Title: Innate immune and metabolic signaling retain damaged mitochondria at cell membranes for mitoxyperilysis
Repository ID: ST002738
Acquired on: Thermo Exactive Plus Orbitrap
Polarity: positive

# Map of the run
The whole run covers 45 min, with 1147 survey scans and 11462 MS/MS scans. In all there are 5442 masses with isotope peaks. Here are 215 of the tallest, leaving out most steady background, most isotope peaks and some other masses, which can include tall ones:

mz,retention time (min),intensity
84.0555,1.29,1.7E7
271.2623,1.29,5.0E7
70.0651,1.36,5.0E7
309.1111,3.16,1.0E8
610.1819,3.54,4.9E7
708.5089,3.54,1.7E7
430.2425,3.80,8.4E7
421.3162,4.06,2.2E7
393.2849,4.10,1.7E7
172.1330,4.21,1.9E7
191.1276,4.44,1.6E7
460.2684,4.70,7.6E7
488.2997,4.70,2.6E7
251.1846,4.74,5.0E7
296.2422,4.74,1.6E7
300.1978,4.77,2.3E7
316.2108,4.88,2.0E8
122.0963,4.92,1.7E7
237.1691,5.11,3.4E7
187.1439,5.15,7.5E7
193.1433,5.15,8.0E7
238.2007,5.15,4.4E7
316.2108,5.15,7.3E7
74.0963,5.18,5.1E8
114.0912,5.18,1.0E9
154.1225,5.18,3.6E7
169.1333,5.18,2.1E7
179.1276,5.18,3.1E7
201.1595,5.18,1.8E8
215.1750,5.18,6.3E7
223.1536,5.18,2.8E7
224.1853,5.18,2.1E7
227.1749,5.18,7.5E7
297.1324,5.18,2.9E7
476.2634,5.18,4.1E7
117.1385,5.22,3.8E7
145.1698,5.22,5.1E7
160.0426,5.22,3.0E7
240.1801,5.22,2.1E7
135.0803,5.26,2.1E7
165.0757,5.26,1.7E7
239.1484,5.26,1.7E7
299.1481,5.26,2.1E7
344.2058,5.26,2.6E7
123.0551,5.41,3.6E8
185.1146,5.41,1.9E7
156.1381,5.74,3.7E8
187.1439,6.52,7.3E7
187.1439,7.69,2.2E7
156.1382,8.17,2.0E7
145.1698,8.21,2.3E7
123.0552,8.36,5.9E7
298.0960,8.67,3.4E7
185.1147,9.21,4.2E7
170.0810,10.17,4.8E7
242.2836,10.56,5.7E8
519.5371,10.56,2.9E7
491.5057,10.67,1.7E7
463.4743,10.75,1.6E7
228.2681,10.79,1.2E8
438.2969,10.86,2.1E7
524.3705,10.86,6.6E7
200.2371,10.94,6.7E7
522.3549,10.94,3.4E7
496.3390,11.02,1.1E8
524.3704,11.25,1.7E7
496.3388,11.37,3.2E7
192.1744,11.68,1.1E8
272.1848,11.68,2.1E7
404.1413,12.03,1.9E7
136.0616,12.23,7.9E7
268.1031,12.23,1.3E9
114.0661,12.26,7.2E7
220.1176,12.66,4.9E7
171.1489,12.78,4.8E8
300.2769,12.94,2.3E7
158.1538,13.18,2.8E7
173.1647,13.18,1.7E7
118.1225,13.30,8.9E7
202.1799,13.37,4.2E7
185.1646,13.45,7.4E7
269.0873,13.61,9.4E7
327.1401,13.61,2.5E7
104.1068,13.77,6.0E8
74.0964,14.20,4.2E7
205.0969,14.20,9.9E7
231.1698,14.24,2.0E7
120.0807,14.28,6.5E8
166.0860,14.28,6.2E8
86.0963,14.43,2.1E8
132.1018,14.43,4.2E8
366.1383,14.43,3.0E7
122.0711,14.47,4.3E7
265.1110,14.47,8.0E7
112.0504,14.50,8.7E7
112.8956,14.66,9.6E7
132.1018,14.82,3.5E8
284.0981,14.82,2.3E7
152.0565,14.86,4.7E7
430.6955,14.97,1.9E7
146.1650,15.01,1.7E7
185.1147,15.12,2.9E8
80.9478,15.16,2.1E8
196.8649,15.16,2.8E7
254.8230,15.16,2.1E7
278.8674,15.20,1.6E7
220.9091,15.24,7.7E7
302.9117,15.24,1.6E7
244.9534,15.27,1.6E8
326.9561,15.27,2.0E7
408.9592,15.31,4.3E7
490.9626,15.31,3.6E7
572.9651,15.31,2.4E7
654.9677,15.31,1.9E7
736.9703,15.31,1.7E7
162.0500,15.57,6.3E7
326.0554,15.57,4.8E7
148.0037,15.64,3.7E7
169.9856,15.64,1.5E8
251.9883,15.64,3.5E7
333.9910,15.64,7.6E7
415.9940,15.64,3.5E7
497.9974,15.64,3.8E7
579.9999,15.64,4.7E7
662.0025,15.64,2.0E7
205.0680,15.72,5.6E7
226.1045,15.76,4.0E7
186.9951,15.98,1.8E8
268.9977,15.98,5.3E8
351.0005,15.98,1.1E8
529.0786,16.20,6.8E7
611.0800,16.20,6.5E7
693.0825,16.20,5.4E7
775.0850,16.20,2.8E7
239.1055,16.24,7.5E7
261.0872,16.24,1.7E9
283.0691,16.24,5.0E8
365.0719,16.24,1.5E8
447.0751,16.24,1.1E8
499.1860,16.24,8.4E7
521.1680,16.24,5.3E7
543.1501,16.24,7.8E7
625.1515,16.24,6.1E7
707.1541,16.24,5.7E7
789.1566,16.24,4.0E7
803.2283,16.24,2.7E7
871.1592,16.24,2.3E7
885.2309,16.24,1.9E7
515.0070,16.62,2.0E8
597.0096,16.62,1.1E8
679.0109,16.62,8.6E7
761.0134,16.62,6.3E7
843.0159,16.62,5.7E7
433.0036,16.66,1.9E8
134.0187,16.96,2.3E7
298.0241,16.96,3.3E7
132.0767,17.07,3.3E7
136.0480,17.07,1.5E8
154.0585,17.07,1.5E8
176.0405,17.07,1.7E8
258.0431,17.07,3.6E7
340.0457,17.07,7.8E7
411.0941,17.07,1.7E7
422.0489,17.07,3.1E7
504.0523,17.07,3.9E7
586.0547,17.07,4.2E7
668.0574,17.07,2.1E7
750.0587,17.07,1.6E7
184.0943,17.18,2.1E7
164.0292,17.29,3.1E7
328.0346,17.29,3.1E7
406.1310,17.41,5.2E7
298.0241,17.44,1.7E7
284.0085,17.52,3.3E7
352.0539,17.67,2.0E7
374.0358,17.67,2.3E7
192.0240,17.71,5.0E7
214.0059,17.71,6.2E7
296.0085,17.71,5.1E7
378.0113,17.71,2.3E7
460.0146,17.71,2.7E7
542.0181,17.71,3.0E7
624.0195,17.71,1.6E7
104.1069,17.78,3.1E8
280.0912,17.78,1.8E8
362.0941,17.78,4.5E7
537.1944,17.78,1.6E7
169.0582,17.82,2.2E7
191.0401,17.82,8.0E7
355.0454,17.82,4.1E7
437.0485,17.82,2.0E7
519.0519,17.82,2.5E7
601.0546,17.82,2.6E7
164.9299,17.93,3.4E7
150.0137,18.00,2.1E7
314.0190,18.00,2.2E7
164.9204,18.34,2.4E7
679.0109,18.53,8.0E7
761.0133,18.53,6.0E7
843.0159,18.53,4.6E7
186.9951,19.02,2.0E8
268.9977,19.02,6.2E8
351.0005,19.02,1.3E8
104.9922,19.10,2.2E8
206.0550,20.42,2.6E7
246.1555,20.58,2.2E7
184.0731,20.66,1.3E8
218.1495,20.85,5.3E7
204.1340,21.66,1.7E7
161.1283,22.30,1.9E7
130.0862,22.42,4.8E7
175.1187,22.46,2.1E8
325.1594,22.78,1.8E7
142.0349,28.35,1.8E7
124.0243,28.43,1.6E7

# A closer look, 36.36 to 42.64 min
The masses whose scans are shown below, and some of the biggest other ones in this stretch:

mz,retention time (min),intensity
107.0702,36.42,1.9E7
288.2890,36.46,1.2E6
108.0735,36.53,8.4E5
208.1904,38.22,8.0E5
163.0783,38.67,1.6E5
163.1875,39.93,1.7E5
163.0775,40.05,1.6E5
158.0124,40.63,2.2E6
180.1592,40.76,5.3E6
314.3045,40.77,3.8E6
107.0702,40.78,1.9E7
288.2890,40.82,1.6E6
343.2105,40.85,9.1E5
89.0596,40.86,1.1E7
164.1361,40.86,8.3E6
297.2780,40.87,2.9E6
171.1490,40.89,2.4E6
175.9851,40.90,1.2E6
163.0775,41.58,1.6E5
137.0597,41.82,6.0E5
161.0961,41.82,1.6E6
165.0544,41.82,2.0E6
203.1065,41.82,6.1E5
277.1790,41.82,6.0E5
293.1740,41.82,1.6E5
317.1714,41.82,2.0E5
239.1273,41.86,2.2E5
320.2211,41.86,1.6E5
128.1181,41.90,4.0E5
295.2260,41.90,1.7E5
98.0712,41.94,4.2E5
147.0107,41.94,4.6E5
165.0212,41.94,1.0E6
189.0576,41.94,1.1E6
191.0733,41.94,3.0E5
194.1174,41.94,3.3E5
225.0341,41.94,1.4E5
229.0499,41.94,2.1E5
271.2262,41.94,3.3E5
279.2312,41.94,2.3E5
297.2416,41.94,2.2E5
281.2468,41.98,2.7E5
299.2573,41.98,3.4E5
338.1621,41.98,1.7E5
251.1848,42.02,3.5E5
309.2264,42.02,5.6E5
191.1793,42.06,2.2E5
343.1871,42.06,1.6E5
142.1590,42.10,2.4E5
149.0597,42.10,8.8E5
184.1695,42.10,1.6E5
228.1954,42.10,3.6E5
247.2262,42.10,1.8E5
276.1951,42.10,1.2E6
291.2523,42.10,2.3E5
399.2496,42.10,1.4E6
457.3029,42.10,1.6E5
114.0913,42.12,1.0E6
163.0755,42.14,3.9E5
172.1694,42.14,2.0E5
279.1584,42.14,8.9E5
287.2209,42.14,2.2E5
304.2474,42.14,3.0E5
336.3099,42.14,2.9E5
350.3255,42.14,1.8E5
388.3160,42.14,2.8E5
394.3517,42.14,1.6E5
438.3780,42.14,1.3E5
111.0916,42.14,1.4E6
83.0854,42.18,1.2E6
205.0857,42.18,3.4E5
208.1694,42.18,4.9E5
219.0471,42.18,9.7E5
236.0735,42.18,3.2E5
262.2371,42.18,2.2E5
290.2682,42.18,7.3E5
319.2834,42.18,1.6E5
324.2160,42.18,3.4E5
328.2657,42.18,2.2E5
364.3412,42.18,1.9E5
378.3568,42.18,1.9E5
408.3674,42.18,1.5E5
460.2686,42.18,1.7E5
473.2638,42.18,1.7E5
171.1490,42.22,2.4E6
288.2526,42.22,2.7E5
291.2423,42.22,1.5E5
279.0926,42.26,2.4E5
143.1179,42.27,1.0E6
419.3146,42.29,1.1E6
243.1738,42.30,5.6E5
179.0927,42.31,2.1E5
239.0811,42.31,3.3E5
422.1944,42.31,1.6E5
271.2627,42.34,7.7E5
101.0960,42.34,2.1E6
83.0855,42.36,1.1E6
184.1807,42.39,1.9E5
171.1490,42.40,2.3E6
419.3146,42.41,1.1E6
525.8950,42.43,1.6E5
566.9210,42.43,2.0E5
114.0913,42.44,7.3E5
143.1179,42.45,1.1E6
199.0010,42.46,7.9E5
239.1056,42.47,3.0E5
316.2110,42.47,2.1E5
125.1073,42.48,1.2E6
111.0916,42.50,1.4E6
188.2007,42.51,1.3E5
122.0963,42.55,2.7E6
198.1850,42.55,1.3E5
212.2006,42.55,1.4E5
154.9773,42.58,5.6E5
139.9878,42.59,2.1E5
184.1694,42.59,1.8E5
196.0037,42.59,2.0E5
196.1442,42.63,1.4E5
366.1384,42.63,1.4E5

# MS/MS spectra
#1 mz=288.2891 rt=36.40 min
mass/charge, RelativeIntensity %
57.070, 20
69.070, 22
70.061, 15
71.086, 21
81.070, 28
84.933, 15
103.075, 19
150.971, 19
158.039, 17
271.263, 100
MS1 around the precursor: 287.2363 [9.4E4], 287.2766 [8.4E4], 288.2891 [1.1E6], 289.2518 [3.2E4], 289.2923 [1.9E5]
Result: Tentatively FA 17:0, CCCCCCCCCCCCCCCCC(=O)O or a related isomer (C17H34O2, [M+NH4]+). Confidence 0.56.
Peaks: 57.070 C4H9+; 69.070 C5H9+; 71.086 C5H11+; 81.070 C6H9+; 103.075 C5H11O2+; 271.263 C17H35O2+ (loss of NH3)

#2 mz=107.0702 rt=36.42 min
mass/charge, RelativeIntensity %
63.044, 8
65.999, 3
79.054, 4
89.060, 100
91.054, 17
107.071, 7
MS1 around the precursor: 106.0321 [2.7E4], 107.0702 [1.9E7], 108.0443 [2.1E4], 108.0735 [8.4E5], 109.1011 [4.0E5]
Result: Likely Diethylene glycol, OCCOCCO (C4H10O3, [M+H]+). Confidence 0.71.
Peaks: 63.044 C2H7O2+ (loss of C2H4O); 89.060 C4H9O2+ (loss of H2O); 107.071 precursor
Chance of each structure for C4H10O3 [M+H]+: Diethylene glycol, OCCOCCO 71%; none of these 29%

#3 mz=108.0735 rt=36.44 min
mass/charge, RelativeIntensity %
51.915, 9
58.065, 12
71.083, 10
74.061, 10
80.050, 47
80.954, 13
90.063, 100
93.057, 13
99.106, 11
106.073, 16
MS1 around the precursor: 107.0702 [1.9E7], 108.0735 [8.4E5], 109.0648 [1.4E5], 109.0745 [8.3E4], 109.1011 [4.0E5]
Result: Tentative composition C4H11O3+. The selected precursor is its M+1 isotope peak.

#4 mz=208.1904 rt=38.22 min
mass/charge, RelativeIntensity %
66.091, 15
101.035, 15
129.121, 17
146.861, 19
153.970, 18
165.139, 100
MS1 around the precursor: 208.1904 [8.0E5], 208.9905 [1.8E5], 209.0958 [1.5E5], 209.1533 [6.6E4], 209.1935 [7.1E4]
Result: No formula scored well. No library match.

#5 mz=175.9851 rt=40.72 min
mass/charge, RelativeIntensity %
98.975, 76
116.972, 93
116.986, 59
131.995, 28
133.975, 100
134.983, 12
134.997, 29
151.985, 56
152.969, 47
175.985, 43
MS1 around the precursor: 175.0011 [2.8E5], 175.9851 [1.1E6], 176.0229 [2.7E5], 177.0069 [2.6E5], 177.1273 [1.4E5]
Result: Likely inorganic or metal-containing ion. Confidence 0.80.

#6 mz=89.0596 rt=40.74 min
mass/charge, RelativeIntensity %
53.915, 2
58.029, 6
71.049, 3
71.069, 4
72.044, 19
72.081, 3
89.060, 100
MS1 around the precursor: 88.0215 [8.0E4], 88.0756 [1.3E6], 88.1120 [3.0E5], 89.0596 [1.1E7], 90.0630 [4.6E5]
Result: Tentative composition C4H9O2+. Another ion of the same compound would help confirm this.

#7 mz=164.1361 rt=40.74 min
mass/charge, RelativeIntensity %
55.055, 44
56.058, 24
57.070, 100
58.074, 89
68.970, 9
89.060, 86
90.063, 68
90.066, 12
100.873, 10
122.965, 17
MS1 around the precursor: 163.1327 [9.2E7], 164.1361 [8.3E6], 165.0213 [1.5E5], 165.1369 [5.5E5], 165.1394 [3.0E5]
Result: No formula scored well. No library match.

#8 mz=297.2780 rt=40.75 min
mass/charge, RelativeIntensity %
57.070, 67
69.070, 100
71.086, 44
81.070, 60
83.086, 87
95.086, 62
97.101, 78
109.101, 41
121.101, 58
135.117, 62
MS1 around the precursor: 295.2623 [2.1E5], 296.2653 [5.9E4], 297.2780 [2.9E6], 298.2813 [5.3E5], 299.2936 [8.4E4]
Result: Tentatively the lipid FA 18:1 methyl ester (C19H36O2, [M+H]+). Confidence 0.65.
Peaks: 57.070 C4H9+; 69.070 C5H9+; 71.086 C5H11+; 81.070 C6H9+; 83.086 C6H11+; 95.086 C7H11+; 97.101 C7H13+; 109.101 C8H13+; 121.101 C9H13+; 135.117 C10H15+

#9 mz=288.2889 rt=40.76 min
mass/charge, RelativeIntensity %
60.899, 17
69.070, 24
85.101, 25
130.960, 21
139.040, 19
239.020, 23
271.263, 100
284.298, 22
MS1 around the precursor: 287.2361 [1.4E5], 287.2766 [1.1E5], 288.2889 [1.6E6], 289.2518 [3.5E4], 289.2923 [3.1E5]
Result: Composition C17H38NO2+; not identified further. A better scan would help confirm this. Confidence 0.96.
Peaks: 69.070 C5H9+; 85.101 C6H13+; 271.263 C17H35O2+ (loss of NH3)

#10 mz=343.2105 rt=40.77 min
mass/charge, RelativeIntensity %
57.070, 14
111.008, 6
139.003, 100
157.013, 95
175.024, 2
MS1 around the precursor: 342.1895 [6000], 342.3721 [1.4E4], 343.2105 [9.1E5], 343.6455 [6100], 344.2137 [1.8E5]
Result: Tentatively tributyl (Z)-prop-1-ene-1,2,3-tricarboxylate, CCCCOC(=O)C=C(CC(=O)OCCCC)C(=O)OCCCC or a related isomer (C18H30O6, [M+H]+). Confidence 0.53.
Peaks: 57.070 C4H9+; 111.008 C5H3O3+; 157.013 C6H5O5+

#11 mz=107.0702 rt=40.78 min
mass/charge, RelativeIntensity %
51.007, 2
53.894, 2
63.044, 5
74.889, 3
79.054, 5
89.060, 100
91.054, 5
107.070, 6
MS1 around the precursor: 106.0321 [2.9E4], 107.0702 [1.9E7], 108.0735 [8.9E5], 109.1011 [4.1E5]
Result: Likely Diethylene glycol, OCCOCCO (C4H10O3, [M+H]+). Confidence 0.71.
Peaks: 63.044 C2H7O2+ (loss of C2H4O); 89.060 C4H9O2+ (loss of H2O); 107.070 precursor
Chance of each structure for C4H10O3 [M+H]+: Diethylene glycol, OCCOCCO 71%; none of these 29%

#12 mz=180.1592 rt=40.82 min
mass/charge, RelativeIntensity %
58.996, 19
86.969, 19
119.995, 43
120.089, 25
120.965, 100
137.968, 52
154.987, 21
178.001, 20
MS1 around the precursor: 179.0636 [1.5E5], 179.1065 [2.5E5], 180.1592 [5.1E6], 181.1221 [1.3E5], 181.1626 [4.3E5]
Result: Likely inorganic or metal-containing ion. A better scan would help confirm this. Confidence 0.78.

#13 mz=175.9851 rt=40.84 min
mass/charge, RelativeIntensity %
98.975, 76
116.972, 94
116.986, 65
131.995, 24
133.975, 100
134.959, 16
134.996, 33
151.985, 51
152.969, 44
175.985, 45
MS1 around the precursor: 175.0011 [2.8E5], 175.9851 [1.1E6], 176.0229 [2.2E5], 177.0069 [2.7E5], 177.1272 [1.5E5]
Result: Likely inorganic or metal-containing ion. Confidence 0.80.

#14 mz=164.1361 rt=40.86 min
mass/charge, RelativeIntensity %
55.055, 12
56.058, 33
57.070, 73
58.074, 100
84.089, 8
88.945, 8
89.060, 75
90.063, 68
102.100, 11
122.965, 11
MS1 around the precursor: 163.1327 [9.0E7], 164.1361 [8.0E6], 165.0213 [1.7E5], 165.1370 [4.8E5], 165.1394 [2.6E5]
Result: No formula scored well. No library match.

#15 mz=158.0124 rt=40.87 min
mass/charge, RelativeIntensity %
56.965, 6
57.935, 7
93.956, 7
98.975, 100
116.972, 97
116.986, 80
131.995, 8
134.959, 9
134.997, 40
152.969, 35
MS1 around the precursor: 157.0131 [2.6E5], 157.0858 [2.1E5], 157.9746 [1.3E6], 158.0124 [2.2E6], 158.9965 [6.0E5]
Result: Likely inorganic or metal-containing ion. Confidence 0.80.

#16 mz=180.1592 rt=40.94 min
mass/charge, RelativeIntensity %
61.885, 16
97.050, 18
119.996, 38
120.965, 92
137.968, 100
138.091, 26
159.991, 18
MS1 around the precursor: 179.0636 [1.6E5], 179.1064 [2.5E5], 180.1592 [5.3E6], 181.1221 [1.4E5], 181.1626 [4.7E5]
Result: Likely inorganic or metal-containing ion. A better scan would help confirm this. Confidence 0.78.

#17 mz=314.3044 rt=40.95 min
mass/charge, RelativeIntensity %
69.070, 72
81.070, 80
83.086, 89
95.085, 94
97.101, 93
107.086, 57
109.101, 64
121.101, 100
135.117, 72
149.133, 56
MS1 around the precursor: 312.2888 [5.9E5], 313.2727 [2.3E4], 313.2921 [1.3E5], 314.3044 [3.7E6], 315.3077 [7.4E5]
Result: Ion C19H40NO2+, likely [M+NH4]+ of C19H36O2; structure open. Confidence 0.72.
Peaks: 69.070 C5H9+; 81.070 C6H9+; 83.086 C6H11+; 95.085 C7H11+; 97.101 C7H13+; 107.086 C8H11+; 109.101 C8H13+; 121.101 C9H13+; 135.117 C10H15+; 149.133 C11H17+

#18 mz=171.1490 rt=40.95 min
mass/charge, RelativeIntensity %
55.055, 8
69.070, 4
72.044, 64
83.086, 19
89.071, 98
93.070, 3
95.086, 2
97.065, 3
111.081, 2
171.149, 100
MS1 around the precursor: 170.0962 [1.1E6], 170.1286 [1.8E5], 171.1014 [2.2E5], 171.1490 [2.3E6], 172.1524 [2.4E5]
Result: Ion C9H19N2O+, likely [M+H]+ of C9H18N2O; structure open. Confidence 0.89.
Peaks: 55.055 C4H7+; 72.044 C3H6NO+ (loss of C6H13N); 83.086 C6H11+ (loss of C3H8N2O); 89.071 C3H9N2O+ (loss of C6H10); 171.149 precursor
Chance of each structure for C9H18N2O [M+H]+: 3-Cyclohexyl-1,1-dimethylurea, CN(C)C(=O)NC1CCCCC1 28%; none of these 72%

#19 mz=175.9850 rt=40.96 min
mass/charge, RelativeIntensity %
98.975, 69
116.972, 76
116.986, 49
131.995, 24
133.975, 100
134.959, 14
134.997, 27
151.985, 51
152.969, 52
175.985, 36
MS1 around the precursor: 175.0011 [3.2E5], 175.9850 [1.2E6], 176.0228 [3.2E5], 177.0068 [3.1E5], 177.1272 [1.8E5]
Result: Likely inorganic or metal-containing ion. Confidence 0.80.

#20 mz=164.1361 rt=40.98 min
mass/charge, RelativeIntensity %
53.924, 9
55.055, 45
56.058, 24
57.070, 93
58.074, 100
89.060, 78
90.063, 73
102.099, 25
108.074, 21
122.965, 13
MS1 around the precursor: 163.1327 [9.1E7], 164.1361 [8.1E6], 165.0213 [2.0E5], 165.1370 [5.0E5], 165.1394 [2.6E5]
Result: Mass differences fit C4H8 to 108.074. No formula scored well. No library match.

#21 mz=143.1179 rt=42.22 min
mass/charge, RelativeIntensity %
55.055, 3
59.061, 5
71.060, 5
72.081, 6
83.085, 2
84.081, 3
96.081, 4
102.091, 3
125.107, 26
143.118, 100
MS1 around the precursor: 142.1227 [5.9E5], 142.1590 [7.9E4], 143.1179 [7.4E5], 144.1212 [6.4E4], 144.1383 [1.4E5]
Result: Composition C7H15N2O+; not identified further. Confidence 0.92.
Peaks: 55.055 C4H7+ (loss of C3H8N2O); 59.061 C2H7N2+ (loss of C5H8O); 71.060 C3H7N2+ (loss of C4H8O); 72.081 C4H10N+ (loss of C3H5NO); 83.085 C6H11+ (loss of CH4N2O); 84.081 C5H10N+ (loss of C2H5NO); 96.081 C6H10N+ (loss of CH5NO); 102.091 C5H12NO+ (loss of C2H3N); 125.107 C7H13N2+ (loss of H2O); 143.118 precursor

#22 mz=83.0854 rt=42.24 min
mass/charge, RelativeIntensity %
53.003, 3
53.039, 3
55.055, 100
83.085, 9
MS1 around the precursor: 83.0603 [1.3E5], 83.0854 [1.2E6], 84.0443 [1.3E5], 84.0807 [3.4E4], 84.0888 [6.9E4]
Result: Composition C6H11+; not identified further. Confidence 0.99.
Peaks: 55.055 C4H7+ (loss of C2H4); 83.085 precursor

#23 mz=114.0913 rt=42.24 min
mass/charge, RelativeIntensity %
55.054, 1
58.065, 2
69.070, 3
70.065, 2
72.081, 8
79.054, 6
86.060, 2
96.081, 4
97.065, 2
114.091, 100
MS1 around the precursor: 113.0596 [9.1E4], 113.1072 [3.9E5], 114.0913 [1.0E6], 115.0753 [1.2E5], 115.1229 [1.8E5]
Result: Composition C6H12NO+; not identified further. Confidence 1.00.
Peaks: 55.054 C4H7+ (loss of C2H5NO); 58.065 C3H8N+ (loss of C3H4O); 69.070 C5H9+ (loss of CH3NO); 70.065 C4H8N+ (loss of C2H4O); 72.081 C4H10N+ (loss of C2H2O); 79.054 C6H7+ (loss of H2O + NH3); 86.060 C4H8NO+ (loss of C2H4); 96.081 C6H10N+ (loss of H2O); 97.065 C6H9O+ (loss of NH3); 114.091 precursor

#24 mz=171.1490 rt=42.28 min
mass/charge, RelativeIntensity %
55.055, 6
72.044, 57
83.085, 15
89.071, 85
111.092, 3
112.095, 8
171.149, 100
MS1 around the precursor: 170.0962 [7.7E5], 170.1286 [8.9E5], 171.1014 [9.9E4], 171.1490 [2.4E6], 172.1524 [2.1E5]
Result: Ion C9H19N2O+, likely [M+H]+ of C9H18N2O; structure open. Confidence 0.91.
Peaks: 55.055 C4H7+; 72.044 C3H6NO+ (loss of C6H13N); 83.085 C6H11+ (loss of C3H8N2O); 89.071 C3H9N2O+ (loss of C6H10); 171.149 precursor
Chance of each structure for C9H18N2O [M+H]+: 3-Cyclohexyl-1,1-dimethylurea, CN(C)C(=O)NC1CCCCC1 28%; none of these 72%

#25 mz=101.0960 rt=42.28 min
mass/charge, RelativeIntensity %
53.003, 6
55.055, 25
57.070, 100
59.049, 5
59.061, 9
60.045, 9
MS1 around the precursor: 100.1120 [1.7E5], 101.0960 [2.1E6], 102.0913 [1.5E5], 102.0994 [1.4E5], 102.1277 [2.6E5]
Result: Ion C6H13O+, likely [M+H]+ of C6H12O; structure open. Confidence 0.91.
Peaks: 55.055 C4H7+ (loss of C2H6O); 57.070 C4H9+ (loss of C2H4O); 59.049 C3H7O+ (loss of C3H6)
Chance of each structure: n-Butyl vinyl ether, C=COCCCC as [M+H]+ 16%; 2-Butoxyethanol, CCCCOCCO as [M+H-H2O]+ 4%; 1-ethenoxy-2-methylpropane, C=COCC(C)C as [M+H]+ 4%; 3-methylpentanal, CCC(C)CC=O as [M+H]+ 3%; 3,3-Dimethylbutyraldehyde, CC(C)(C)CC=O as [M+H]+ 3%; none of these 70%

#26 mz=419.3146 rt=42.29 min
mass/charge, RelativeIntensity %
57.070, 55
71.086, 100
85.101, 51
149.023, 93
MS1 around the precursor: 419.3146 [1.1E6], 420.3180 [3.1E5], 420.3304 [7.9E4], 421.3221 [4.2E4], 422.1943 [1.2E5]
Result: Level 4: C26H43O4+.
Peaks: 57.070 C4H9+; 71.086 C5H11+; 85.101 C6H13+; 149.023 C8H5O3+

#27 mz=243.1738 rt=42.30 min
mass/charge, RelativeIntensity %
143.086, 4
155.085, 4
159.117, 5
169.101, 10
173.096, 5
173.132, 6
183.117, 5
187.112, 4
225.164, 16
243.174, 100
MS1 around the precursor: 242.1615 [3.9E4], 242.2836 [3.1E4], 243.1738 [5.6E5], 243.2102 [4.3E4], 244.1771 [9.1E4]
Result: Composition C17H23O+; not identified further. Confidence 1.00.
Peaks: 143.086 C11H11+; 155.085 C12H11+ (loss of C5H12O); 159.117 C12H15+ (loss of C5H8O); 169.101 C13H13+ (loss of C4H10O); 173.096 C12H13O+ (loss of C5H10); 173.132 C13H17+ (loss of C4H6O); 183.117 C14H15+ (loss of C3H8O); 187.112 C13H15O+ (loss of C4H8); 225.164 C17H21+ (loss of H2O); 243.174 precursor
Chance of each structure: falcarindiol, C=CC(O)C#CC#CC(O)C=CCCCCCCC as [M+H-H2O]+ 8%; 1,1,4a,6-tetramethyl-2,3,4,9a-tetrahydrofluoren-9-one, Cc1ccc2c(c1)C1(C)CCCC(C)(C)C1C2=O as [M+H]+ 5%; none of these 87%

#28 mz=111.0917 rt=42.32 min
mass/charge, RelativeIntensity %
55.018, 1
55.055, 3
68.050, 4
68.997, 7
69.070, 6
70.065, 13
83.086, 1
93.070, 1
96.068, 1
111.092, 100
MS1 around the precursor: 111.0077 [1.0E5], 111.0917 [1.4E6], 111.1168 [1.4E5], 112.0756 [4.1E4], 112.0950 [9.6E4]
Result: Composition C6H11N2+; not identified further. Confidence 0.97.
Peaks: 55.055 C4H7+ (loss of C2H4N2); 68.050 C4H6N+ (loss of C2H5N); 69.070 C5H9+ (loss of CH2N2); 70.065 C4H8N+ (loss of C2H3N); 111.092 precursor

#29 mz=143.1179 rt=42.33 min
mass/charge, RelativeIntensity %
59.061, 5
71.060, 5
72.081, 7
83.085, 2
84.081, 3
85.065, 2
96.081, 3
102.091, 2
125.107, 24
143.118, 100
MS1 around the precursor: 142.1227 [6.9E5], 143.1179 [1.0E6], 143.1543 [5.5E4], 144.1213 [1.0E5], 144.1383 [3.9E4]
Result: Composition C7H15N2O+; not identified further. Confidence 0.92.
Peaks: 59.061 C2H7N2+ (loss of C5H8O); 71.060 C3H7N2+ (loss of C4H8O); 72.081 C4H10N+ (loss of C3H5NO); 83.085 C6H11+ (loss of CH4N2O); 84.081 C5H10N+ (loss of C2H5NO); 85.065 C5H9O+ (loss of C2H6N2); 96.081 C6H10N+ (loss of CH5NO); 102.091 C5H12NO+ (loss of C2H3N); 125.107 C7H13N2+ (loss of H2O); 143.118 precursor

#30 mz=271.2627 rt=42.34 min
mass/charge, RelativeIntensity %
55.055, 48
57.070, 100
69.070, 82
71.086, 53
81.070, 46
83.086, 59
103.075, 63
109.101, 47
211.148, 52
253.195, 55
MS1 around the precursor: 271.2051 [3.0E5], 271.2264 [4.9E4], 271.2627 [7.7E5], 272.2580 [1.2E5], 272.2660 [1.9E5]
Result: Ion C17H35O2+, likely [M+H]+ of C17H34O2; structure open. Confidence 0.96.
Peaks: 55.055 C4H7+; 57.070 C4H9+; 69.070 C5H9+; 71.086 C5H11+; 81.070 C6H9+; 83.086 C6H11+; 103.075 C5H11O2+; 109.101 C8H13+

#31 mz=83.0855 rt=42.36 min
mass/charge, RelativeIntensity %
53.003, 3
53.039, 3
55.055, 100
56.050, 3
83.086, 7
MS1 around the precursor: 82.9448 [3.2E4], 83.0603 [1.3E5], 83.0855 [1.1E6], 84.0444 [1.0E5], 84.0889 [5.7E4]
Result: Composition C6H11+; not identified further. Confidence 0.99.
Peaks: 55.055 C4H7+ (loss of C2H4); 83.086 precursor

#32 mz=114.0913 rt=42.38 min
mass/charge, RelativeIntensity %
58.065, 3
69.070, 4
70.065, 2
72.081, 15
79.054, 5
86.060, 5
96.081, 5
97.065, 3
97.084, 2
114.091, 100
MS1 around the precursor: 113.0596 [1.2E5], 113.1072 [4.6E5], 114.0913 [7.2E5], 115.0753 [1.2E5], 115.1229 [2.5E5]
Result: Composition C6H12NO+; not identified further. Confidence 1.00.
Peaks: 58.065 C3H8N+ (loss of C3H4O); 69.070 C5H9+ (loss of CH3NO); 70.065 C4H8N+ (loss of C2H4O); 72.081 C4H10N+ (loss of C2H2O); 79.054 C6H7+ (loss of H2O + NH3); 86.060 C4H8NO+ (loss of C2H4); 96.081 C6H10N+ (loss of H2O); 97.065 C6H9O+ (loss of NH3); 114.091 precursor

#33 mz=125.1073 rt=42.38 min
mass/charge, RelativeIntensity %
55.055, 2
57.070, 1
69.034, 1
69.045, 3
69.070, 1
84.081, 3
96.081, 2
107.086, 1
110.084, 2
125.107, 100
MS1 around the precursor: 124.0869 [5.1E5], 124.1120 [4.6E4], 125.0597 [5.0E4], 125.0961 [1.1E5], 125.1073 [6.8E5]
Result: Composition C7H13N2+; not identified further. Confidence 0.96.
Peaks: 55.055 C4H7+ (loss of C3H6N2); 57.070 C4H9+ (loss of C3H4N2); 69.045 C3H5N2+ (loss of C4H8); 69.070 C5H9+ (loss of C2H4N2); 84.081 C5H10N+ (loss of C2H3N); 96.081 C6H10N+ (loss of CH3N); 125.107 precursor

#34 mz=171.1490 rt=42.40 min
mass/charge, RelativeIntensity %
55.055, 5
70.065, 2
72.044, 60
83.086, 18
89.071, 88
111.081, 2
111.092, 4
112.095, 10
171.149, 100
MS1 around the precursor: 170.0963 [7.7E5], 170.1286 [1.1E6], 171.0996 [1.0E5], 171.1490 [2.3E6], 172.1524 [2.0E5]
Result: Ion C9H19N2O+, likely [M+H]+ of C9H18N2O; structure open. Confidence 0.91.
Peaks: 55.055 C4H7+; 72.044 C3H6NO+ (loss of C6H13N); 83.086 C6H11+ (loss of C3H8N2O); 89.071 C3H9N2O+ (loss of C6H10); 111.092 C6H11N2+ (loss of C3H8O); 171.149 precursor
Chance of each structure for C9H18N2O [M+H]+: 3-Cyclohexyl-1,1-dimethylurea, CN(C)C(=O)NC1CCCCC1 28%; none of these 72%

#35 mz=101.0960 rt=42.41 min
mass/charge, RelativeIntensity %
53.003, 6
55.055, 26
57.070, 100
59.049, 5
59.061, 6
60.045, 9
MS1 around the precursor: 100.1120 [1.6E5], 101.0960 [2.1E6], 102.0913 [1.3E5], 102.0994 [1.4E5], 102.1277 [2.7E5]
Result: Ion C6H13O+, likely [M+H]+ of C6H12O; structure open. Confidence 0.91.
Peaks: 55.055 C4H7+ (loss of C2H6O); 57.070 C4H9+ (loss of C2H4O); 59.049 C3H7O+ (loss of C3H6)
Chance of each structure: n-Butyl vinyl ether, C=COCCCC as [M+H]+ 16%; 2-Butoxyethanol, CCCCOCCO as [M+H-H2O]+ 4%; 1-ethenoxy-2-methylpropane, C=COCC(C)C as [M+H]+ 4%; 3-methylpentanal, CCC(C)CC=O as [M+H]+ 3%; 3,3-Dimethylbutyraldehyde, CC(C)(C)CC=O as [M+H]+ 3%; none of these 70%

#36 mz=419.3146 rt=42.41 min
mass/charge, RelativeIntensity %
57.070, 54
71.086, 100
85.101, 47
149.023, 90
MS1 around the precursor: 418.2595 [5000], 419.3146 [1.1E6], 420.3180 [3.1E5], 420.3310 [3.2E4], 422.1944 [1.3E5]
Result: Formula only (level 4): ion C26H43O4+; adduct uncertain.
Peaks: 57.070 C4H9+; 71.086 C5H11+; 85.101 C6H13+; 149.023 C8H5O3+

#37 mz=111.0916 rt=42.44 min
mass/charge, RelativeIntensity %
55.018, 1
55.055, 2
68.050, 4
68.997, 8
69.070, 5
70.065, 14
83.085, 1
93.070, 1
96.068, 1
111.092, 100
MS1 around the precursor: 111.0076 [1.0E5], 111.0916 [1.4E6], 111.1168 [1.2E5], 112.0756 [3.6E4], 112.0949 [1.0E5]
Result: Composition C6H11N2+; not identified further. Confidence 0.97.
Peaks: 55.055 C4H7+ (loss of C2H4N2); 68.050 C4H6N+ (loss of C2H5N); 69.070 C5H9+ (loss of CH2N2); 70.065 C4H8N+ (loss of C2H3N); 111.092 precursor

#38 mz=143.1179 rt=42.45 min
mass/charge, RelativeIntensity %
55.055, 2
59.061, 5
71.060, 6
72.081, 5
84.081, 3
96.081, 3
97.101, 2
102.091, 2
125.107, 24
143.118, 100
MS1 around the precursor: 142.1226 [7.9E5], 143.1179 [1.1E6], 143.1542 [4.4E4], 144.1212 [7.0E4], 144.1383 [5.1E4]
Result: Composition C7H15N2O+; not identified further. Confidence 0.92.
Peaks: 55.055 C4H7+ (loss of C3H8N2O); 59.061 C2H7N2+ (loss of C5H8O); 71.060 C3H7N2+ (loss of C4H8O); 72.081 C4H10N+ (loss of C3H5NO); 84.081 C5H10N+ (loss of C2H5NO); 96.081 C6H10N+ (loss of CH5NO); 102.091 C5H12NO+ (loss of C2H3N); 125.107 C7H13N2+ (loss of H2O); 143.118 precursor

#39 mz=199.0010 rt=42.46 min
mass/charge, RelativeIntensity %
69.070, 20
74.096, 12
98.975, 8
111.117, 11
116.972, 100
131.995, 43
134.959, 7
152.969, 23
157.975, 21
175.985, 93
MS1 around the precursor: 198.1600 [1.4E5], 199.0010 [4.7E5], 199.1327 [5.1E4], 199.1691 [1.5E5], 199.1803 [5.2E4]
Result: Likely inorganic or metal-containing ion. Confidence 0.80.

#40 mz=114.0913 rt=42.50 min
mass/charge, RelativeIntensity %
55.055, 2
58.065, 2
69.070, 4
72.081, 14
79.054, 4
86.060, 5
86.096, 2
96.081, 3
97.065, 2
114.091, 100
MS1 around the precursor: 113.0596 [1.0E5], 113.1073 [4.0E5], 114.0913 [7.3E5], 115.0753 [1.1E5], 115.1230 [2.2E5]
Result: Composition C6H12NO+; not identified further. Confidence 1.00.
Peaks: 55.055 C4H7+ (loss of C2H5NO); 58.065 C3H8N+ (loss of C3H4O); 69.070 C5H9+ (loss of CH3NO); 72.081 C4H10N+ (loss of C2H2O); 79.054 C6H7+ (loss of H2O + NH3); 86.060 C4H8NO+ (loss of C2H4); 86.096 C5H12N+ (loss of CO); 96.081 C6H10N+ (loss of H2O); 97.065 C6H9O+ (loss of NH3); 114.091 precursor

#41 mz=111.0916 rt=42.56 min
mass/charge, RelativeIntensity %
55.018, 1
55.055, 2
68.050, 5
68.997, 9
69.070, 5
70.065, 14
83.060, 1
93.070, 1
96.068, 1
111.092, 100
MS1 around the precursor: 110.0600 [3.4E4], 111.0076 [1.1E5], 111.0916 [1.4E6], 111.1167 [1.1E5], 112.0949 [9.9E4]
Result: Composition C6H11N2+; not identified further. Confidence 0.97.
Peaks: 55.055 C4H7+ (loss of C2H4N2); 68.050 C4H6N+ (loss of C2H5N); 69.070 C5H9+ (loss of CH2N2); 70.065 C4H8N+ (loss of C2H3N); 83.060 C4H7N2+ (loss of C2H4); 111.092 precursor

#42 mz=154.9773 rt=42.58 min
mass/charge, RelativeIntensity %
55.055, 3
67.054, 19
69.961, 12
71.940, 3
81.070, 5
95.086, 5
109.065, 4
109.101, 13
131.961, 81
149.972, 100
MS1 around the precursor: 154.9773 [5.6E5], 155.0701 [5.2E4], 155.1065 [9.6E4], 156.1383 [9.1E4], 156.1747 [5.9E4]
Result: Likely inorganic or metal-containing ion. Confidence 0.80.

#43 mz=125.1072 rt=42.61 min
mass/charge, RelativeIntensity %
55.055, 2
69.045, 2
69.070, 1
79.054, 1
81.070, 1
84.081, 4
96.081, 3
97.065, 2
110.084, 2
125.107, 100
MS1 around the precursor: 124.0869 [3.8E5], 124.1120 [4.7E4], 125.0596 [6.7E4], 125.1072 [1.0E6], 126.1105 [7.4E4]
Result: Composition C7H13N2+; not identified further. Confidence 0.96.
Peaks: 55.055 C4H7+ (loss of C3H6N2); 69.045 C3H5N2+ (loss of C4H8); 69.070 C5H9+ (loss of C2H4N2); 79.054 C6H7+ (loss of CH6N2); 81.070 C6H9+ (loss of CH4N2); 84.081 C5H10N+ (loss of C2H3N); 96.081 C6H10N+ (loss of CH3N); 125.107 precursor

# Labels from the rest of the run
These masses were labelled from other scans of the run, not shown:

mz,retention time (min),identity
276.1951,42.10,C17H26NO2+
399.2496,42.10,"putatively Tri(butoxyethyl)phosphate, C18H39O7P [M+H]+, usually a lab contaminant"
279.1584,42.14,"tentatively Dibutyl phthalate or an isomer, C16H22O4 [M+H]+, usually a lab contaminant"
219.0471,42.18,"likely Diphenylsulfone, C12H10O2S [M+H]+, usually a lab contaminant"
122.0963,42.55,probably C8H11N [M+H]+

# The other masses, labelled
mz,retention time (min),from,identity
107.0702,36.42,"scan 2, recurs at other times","likely Diethylene glycol, C4H10O3 [M+H]+, usually a lab contaminant (perhaps background, or a peak's tail)"
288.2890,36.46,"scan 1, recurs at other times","tentatively FA 17:0 or an isomer, C17H34O2 [M+NH4]+ (perhaps background, or a peak's tail)"
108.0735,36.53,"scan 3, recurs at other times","perhaps an isotope peak of C4H11O3+ (perhaps background, or a peak's tail)"
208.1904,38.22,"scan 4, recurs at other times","unassigned (perhaps background, or a peak's tail)"
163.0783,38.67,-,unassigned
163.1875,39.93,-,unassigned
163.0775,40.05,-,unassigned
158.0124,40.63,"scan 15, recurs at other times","probably an inorganic or metal-containing ion (perhaps background, or a peak's tail)"
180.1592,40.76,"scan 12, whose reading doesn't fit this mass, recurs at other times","unassigned (perhaps background, or a peak's tail)"
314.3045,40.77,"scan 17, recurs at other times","probably C19H36O2 [M+NH4]+ (perhaps background, or a peak's tail)"
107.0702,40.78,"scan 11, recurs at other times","likely Diethylene glycol, C4H10O3 [M+H]+, usually a lab contaminant (perhaps background, or a peak's tail)"
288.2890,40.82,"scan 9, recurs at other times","probably C17H38NO2+ (perhaps background, or a peak's tail)"
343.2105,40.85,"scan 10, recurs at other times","tentatively tributyl (Z)-prop-1-ene-1,2,3-tricarboxylate or an isomer, C18H30O6 [M+H]+, usually a lab contaminant (perhaps background, or a peak's tail)"
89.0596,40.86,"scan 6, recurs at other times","tentatively C4H9O2+ (perhaps background, or a peak's tail)"
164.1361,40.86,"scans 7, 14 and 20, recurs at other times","unassigned (perhaps background, or a peak's tail)"
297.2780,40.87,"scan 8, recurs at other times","tentatively FA 18:1 methyl ester, C19H36O2 [M+H]+ (perhaps background, or a peak's tail)"
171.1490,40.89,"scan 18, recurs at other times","probably C9H18N2O [M+H]+ (perhaps background, or a peak's tail)"
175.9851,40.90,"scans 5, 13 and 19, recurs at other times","probably an inorganic or metal-containing ion (perhaps background, or a peak's tail)"
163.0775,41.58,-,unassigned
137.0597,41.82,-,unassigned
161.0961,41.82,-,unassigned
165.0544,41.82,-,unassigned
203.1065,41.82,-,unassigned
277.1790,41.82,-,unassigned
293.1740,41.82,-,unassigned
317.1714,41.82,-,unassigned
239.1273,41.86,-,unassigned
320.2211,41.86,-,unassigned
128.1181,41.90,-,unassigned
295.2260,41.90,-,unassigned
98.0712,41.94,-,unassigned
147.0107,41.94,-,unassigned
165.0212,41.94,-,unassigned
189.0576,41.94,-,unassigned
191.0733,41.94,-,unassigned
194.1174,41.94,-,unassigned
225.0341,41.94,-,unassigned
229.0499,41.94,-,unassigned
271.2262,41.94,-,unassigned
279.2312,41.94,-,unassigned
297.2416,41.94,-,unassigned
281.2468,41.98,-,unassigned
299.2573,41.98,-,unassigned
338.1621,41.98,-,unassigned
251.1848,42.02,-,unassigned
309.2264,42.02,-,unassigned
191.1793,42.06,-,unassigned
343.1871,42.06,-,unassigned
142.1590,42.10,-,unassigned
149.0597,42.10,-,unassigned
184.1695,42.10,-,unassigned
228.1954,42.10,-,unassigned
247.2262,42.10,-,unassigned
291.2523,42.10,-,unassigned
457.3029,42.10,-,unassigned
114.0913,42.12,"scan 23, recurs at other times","C6H12NO+ (perhaps background, or a peak's tail)"
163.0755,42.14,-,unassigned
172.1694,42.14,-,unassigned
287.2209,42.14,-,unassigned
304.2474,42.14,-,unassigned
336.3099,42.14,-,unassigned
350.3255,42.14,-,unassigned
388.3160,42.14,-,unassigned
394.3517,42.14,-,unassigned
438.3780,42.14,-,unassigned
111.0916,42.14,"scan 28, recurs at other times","C6H11N2+ (perhaps background, or a peak's tail)"
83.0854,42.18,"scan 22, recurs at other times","C6H11+ (perhaps background, or a peak's tail)"
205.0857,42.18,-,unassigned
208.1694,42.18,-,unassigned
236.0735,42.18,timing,"probably [M+NH4]+ of the molecule that gives 219.0471 (likely Diphenylsulfone), usually a lab contaminant"
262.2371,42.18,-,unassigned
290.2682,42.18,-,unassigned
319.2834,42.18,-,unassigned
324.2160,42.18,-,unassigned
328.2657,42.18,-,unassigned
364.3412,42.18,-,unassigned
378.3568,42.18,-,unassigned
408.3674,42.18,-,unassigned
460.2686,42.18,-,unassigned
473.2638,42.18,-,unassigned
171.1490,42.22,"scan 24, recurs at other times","probably C9H18N2O [M+H]+ (perhaps background, or a peak's tail)"
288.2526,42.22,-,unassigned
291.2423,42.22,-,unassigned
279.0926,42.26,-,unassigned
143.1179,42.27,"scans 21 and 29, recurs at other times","C7H15N2O+ (perhaps background, or a peak's tail)"
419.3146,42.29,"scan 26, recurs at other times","C26H43O4+ (perhaps background, or a peak's tail)"
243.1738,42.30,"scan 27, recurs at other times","C17H23O+ (perhaps background, or a peak's tail)"
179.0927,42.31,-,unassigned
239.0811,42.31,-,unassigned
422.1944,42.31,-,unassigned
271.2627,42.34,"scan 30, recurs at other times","probably C17H34O2 [M+H]+ (perhaps background, or a peak's tail)"
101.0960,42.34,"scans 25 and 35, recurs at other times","probably C6H12O [M+H]+ (perhaps background, or a peak's tail)"
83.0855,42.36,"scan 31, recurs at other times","C6H11+ (perhaps background, or a peak's tail)"
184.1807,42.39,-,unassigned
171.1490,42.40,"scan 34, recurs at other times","probably C9H18N2O [M+H]+ (perhaps background, or a peak's tail)"
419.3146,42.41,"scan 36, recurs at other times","C26H43O4+ (perhaps background, or a peak's tail)"
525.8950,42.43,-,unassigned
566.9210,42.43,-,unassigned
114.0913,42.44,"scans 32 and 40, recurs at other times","C6H12NO+ (perhaps background, or a peak's tail)"
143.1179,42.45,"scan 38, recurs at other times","C7H15N2O+ (perhaps background, or a peak's tail)"
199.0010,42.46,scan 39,probably an inorganic or metal-containing ion
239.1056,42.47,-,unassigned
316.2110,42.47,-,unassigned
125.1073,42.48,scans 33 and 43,C7H13N2+
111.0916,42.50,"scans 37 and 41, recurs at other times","C6H11N2+ (perhaps background, or a peak's tail)"
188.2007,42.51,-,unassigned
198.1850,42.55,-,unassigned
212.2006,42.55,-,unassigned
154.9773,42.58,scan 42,probably an inorganic or metal-containing ion
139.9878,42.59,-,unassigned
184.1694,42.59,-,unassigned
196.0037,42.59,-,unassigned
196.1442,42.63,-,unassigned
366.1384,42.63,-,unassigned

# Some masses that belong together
- At 42.18 min, 2 masses probably come from one molecule, likely Diphenylsulfone (C12H10O2S), usually a lab contaminant: 219.0471 [M+H]+ and 236.0735 [M+NH4]+.